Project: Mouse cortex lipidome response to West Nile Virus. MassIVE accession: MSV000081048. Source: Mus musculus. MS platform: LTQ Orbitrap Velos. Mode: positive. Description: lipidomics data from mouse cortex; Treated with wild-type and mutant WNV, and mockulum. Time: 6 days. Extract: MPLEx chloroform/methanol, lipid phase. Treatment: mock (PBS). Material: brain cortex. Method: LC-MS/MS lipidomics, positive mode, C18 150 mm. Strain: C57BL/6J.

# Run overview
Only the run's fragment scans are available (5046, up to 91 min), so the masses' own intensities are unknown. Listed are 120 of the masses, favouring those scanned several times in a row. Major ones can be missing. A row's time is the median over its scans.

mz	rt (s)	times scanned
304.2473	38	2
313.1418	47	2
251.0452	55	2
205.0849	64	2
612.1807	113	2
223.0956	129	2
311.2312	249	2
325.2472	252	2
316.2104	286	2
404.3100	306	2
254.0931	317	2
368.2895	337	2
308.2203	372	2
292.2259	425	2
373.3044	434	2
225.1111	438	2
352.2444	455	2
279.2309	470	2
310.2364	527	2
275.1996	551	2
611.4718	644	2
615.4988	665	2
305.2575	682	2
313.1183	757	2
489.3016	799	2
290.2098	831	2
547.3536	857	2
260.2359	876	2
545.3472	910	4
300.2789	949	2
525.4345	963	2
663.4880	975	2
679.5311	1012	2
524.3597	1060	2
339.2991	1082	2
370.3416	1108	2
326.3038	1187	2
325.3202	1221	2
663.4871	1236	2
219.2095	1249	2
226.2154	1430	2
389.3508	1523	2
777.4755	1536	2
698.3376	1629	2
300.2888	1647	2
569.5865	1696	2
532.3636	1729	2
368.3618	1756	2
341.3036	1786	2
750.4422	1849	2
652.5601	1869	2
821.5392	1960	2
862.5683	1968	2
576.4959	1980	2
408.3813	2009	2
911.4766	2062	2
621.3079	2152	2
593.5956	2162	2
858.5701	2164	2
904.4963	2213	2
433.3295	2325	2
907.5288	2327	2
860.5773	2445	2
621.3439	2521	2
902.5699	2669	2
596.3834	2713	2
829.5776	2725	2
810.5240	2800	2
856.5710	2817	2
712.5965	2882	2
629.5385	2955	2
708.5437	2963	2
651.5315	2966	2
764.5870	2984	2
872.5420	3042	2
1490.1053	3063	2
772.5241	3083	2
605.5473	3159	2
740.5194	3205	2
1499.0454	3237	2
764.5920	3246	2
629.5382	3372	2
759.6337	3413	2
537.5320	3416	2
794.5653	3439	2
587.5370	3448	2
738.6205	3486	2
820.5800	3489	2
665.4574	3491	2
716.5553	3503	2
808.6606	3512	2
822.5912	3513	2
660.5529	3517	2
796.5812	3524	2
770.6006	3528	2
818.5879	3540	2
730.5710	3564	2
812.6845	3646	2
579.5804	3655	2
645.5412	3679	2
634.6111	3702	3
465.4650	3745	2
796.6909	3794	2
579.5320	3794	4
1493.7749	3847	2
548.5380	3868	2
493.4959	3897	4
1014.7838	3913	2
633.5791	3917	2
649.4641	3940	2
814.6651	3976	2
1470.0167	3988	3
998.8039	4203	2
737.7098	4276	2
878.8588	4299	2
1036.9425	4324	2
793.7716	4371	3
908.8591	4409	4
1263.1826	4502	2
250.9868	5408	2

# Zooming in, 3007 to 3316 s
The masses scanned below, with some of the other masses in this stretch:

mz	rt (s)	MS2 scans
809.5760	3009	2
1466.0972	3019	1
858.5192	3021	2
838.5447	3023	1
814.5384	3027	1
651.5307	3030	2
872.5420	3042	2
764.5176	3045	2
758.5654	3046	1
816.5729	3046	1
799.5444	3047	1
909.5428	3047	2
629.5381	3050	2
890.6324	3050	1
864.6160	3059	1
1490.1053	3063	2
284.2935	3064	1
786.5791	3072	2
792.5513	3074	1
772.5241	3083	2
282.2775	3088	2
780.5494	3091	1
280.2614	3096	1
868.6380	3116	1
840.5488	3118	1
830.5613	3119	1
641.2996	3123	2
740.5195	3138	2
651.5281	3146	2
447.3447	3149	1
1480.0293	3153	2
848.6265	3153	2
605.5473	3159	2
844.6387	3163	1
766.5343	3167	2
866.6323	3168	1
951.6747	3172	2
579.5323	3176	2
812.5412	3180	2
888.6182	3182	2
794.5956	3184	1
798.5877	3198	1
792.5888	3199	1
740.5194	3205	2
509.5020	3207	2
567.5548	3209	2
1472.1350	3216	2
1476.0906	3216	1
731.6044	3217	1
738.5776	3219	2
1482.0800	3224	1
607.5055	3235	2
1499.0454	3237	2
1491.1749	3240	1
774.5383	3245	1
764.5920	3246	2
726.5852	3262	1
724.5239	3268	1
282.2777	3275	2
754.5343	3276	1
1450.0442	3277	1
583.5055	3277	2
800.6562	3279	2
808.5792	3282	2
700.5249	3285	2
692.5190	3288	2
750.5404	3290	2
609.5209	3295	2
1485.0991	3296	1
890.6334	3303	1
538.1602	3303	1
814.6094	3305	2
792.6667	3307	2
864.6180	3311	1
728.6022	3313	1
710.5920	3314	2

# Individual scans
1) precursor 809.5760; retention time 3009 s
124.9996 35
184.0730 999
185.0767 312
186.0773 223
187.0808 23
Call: Tentatively the lipid PE 40:6 (C45H78NO8P, [M+NH4]+). This scan alone may not settle the call.

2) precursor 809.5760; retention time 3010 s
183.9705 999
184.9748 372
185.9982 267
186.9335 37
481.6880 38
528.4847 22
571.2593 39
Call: Tentative composition C45H82N2O8P+. Some main peaks are unassigned, so the spectrum may be mixed.

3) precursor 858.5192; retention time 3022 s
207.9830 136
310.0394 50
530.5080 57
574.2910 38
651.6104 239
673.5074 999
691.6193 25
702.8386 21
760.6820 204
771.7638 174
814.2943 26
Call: Likely the lipid PS 40:6 (C46H78NO10P, [M+Na]+). Another ion of the same compound would help confirm this.

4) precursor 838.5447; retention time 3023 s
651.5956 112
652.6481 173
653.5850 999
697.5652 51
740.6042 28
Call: Tentatively the lipid PS 40:6 (C46H78NO10P, [M+H]+). The selected precursor is its M+2 isotope peak.

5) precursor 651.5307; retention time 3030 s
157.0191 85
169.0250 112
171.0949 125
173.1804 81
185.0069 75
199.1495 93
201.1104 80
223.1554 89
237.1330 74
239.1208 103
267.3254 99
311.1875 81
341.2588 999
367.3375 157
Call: Composition C43H71O4+; not identified further. This scan alone may not settle the call. Some main peaks are unassigned, so the spectrum may be mixed.

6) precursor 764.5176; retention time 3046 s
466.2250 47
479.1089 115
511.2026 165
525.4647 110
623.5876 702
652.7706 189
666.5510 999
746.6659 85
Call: Tentative composition C41H76NNaO8P+.

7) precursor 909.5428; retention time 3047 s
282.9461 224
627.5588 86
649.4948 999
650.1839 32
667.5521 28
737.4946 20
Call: Tentatively the lipid PI 38:4 (C47H83O13P, [M+Na]+).

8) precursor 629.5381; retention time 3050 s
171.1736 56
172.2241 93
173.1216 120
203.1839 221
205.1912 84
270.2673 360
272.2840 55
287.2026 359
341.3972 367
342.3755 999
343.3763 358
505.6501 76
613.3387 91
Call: Tentative composition C41H71O4+. The selected precursor is its M+2 isotope peak.

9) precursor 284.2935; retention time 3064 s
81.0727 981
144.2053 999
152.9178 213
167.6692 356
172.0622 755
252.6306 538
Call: Composition C18H38NO+; not identified further.

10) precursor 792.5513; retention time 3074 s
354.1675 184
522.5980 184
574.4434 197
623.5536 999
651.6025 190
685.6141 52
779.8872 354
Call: Tentative composition C45H79NO8P+.

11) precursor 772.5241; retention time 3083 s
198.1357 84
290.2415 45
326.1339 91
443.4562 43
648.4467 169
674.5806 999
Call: Composition C45H75NO7P+; not identified further. This scan alone may not settle the call. Some main peaks are unassigned, so the spectrum may be mixed.

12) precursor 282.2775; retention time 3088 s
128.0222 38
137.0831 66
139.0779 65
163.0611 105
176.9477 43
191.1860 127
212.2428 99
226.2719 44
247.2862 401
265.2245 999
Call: Tentative composition C18H36NO+. Some main peaks are unassigned, so the spectrum may be mixed.

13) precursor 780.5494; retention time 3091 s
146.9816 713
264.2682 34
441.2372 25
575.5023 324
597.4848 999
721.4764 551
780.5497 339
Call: Assigned ions: 721.4764 C39H71NaO8P+, 146.9816 C2H5NaO4P+. C42H80NNaO8P+; most likely C42H80NO8P as [M+Na]+. No structure assigned. Likely class: Glycerophospholipids.

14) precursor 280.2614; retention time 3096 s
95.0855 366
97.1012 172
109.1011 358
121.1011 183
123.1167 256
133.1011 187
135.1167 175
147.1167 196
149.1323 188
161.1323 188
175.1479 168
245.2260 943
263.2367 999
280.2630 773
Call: C18H34NO+; most likely C18H33NO as [M+H]+. No structure assigned. Likely class: Fatty Acyls.

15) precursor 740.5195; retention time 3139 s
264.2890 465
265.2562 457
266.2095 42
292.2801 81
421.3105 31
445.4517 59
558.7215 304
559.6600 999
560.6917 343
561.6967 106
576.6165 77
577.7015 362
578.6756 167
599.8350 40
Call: Tentative composition C41H75NO8P+. Some main peaks are unassigned, so the spectrum may be mixed.

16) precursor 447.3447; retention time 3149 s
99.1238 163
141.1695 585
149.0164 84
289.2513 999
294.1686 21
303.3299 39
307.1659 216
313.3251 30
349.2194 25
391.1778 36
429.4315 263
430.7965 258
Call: Composition C28H47O4+; not identified further. Some main peaks are unassigned, so the spectrum may be mixed.

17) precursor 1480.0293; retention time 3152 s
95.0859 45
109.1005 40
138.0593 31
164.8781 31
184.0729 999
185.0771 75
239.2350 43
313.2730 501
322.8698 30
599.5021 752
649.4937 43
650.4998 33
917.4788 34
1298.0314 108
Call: Likely the lipid PE 36:4 (C41H74NO8P, [2M+H]+). Another ion of the same compound would help confirm this.

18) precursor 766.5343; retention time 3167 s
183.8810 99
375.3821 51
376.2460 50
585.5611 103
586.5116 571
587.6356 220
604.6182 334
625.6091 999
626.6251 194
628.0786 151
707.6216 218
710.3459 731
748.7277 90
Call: Tentative composition C43H77NO8P+.

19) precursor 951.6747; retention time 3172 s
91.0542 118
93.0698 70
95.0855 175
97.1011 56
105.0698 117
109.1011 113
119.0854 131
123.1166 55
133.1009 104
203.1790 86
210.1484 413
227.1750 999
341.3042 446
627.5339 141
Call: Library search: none. No confident formula. Low-mass fragments fit 119.0854 C9H11+, 109.1011 C8H13+, 105.0698 C8H9+, 95.0855 C7H11+, 91.0542 C7H7+.

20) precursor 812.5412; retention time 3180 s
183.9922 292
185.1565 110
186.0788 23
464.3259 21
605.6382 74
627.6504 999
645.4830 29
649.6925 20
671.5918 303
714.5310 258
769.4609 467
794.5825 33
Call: Composition C44H79NO10P+; not identified further. This scan alone may not settle the call. Some main peaks are unassigned, so the spectrum may be mixed.

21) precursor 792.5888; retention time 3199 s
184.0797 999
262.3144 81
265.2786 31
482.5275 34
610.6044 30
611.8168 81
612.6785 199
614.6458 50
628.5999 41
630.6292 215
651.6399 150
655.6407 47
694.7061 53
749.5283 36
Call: Tentative composition C46H83NO7P+. This scan alone may not settle the call. Some main peaks are unassigned, so the spectrum may be mixed.

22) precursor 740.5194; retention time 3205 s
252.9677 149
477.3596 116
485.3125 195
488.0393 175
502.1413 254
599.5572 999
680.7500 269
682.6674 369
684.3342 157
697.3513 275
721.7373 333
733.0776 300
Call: Tentative composition C41H75NO8P+.

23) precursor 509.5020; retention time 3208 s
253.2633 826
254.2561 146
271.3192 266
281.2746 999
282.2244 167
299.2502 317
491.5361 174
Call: Composition C32H65N2O2+; not identified further. This scan alone may not settle the call. Some main peaks are unassigned, so the spectrum may be mixed.

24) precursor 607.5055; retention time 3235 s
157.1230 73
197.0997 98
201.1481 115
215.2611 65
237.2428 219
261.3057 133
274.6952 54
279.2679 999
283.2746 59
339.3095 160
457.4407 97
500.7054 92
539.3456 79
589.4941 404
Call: Peaks explained: 457.4407 C32H57O+, 279.2679 C19H35O+, 201.1481 C11H21O3+, 157.1230 C9H17O2+. Tentative composition C41H67O3+.

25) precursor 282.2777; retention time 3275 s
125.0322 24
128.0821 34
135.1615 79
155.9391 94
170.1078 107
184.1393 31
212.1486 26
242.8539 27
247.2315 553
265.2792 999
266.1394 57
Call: Tentative composition C18H36NO+. Some main peaks are unassigned, so the spectrum may be mixed.

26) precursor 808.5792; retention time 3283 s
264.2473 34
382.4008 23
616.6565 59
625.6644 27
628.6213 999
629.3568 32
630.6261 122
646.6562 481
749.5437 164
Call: Likely the lipid PC 36:2 (C44H84NO8P, [M+Na]+). This scan alone may not settle the call.

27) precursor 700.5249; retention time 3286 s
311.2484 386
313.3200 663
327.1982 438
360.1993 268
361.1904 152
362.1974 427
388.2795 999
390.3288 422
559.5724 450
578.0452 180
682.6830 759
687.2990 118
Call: Tentative composition C39H75NO7P+.

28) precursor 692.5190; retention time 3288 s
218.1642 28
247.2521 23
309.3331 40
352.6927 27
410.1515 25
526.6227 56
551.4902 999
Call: Tentative composition C37H75NO8P+. Likely class: Glycerophospholipids.

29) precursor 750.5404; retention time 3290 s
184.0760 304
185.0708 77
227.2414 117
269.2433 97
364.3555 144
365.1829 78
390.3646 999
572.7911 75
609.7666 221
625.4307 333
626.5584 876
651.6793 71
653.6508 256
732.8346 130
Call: Composition C43H77NO7P+; not identified further. This scan alone may not settle the call.

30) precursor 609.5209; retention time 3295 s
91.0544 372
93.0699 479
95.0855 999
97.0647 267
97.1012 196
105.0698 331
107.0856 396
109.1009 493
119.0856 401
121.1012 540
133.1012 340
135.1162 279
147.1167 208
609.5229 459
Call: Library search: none. Candidate ion formulas, none certain: C41H69O3+ 0.86. If right, neutral C41H68O3, [M+H]+. Under C41H69O3+: fragment formulas: 121.1012 C9H13+, 109.1009 C8H13+, 95.0855 C7H11+, 93.0699 C7H9+.

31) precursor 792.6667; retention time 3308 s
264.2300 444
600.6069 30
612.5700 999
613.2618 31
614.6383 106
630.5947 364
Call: Likely the lipid HexCer 42:2;O2 (C48H91NO8, [M+H-H2O]+). This scan alone may not settle the call.

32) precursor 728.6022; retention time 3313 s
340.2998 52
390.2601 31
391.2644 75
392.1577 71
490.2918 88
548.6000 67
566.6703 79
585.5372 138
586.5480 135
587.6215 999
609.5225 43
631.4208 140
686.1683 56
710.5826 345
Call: Tentative composition C42H82NO8+. This scan alone may not settle the call.

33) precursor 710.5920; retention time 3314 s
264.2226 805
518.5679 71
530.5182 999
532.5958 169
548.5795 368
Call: Tentative composition C42H80NO7+. This scan alone may not settle the call.

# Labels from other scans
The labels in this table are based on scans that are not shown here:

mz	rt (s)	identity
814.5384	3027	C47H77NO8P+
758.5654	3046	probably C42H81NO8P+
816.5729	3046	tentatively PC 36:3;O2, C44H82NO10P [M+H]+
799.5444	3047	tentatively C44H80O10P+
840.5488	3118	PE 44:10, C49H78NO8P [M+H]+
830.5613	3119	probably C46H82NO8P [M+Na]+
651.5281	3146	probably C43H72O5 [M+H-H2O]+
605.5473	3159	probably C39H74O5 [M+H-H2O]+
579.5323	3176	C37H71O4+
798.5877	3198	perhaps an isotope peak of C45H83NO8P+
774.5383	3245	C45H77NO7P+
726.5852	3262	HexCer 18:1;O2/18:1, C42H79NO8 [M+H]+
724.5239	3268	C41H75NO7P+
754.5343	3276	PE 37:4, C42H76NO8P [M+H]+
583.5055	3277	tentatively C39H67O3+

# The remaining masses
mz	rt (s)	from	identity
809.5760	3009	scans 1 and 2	tentatively PE 40:6, C45H78NO8P [M+NH4]+
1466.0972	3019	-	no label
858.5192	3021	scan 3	likely PS 40:6, C46H78NO10P [M+Na]+
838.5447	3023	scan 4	perhaps an isotope peak of C46H79NO10P+
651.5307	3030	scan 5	probably C43H71O4+ (the spectrum may be mixed)
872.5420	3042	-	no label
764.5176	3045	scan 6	tentatively C41H76NNaO8P+
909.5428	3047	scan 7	tentatively PI 38:4, C47H83O13P [M+Na]+
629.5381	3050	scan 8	perhaps an isotope peak of C41H71O4+
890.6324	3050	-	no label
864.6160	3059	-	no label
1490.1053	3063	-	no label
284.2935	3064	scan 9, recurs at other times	probably C18H38NO+ (perhaps background, or a peak's tail)
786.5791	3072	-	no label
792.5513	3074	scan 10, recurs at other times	tentatively C45H79NO8P+ (perhaps background, or a peak's tail)
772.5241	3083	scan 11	probably C45H75NO7P+ (the spectrum may be mixed)
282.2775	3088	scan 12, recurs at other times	tentatively C18H36NO+ (the spectrum may be mixed) (perhaps background, or a peak's tail)
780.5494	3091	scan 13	probably C42H80NO8P [M+Na]+
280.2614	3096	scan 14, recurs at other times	probably C18H33NO [M+H]+ (perhaps background, or a peak's tail)
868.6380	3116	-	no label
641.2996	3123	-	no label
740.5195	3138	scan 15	tentatively C41H75NO8P+ (the spectrum may be mixed)
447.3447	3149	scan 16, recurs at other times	probably C28H47O4+ (the spectrum may be mixed) (perhaps background, or a peak's tail)
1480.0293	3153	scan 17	likely PE 36:4, C41H74NO8P [2M+H]+
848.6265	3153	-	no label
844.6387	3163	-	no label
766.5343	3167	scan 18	tentatively C43H77NO8P+
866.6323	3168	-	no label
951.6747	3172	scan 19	no label
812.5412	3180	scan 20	probably C44H79NO10P+ (the spectrum may be mixed)
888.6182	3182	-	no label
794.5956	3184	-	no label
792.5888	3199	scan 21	tentatively C46H83NO7P+ (the spectrum may be mixed)
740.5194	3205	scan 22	tentatively C41H75NO8P+
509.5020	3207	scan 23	probably C32H65N2O2+ (the spectrum may be mixed)
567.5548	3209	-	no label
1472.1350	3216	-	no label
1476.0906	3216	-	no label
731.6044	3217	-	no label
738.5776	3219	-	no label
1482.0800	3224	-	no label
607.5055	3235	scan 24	tentatively C41H67O3+
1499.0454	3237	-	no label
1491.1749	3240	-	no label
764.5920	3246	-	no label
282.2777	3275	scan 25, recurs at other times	tentatively C18H36NO+ (the spectrum may be mixed) (perhaps background, or a peak's tail)
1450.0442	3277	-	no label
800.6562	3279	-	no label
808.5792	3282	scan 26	likely PC 36:2, C44H84NO8P [M+Na]+
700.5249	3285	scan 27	tentatively C39H75NO7P+
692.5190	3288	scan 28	tentatively C37H75NO8P+
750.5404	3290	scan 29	probably C43H77NO7P+
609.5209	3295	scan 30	no label
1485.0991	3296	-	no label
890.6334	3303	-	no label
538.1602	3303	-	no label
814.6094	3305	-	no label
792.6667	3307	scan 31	likely HexCer 42:2;O2, C48H91NO8 [M+H-H2O]+
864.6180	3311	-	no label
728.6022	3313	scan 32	tentatively C42H82NO8+
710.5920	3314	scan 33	tentatively C42H80NO7+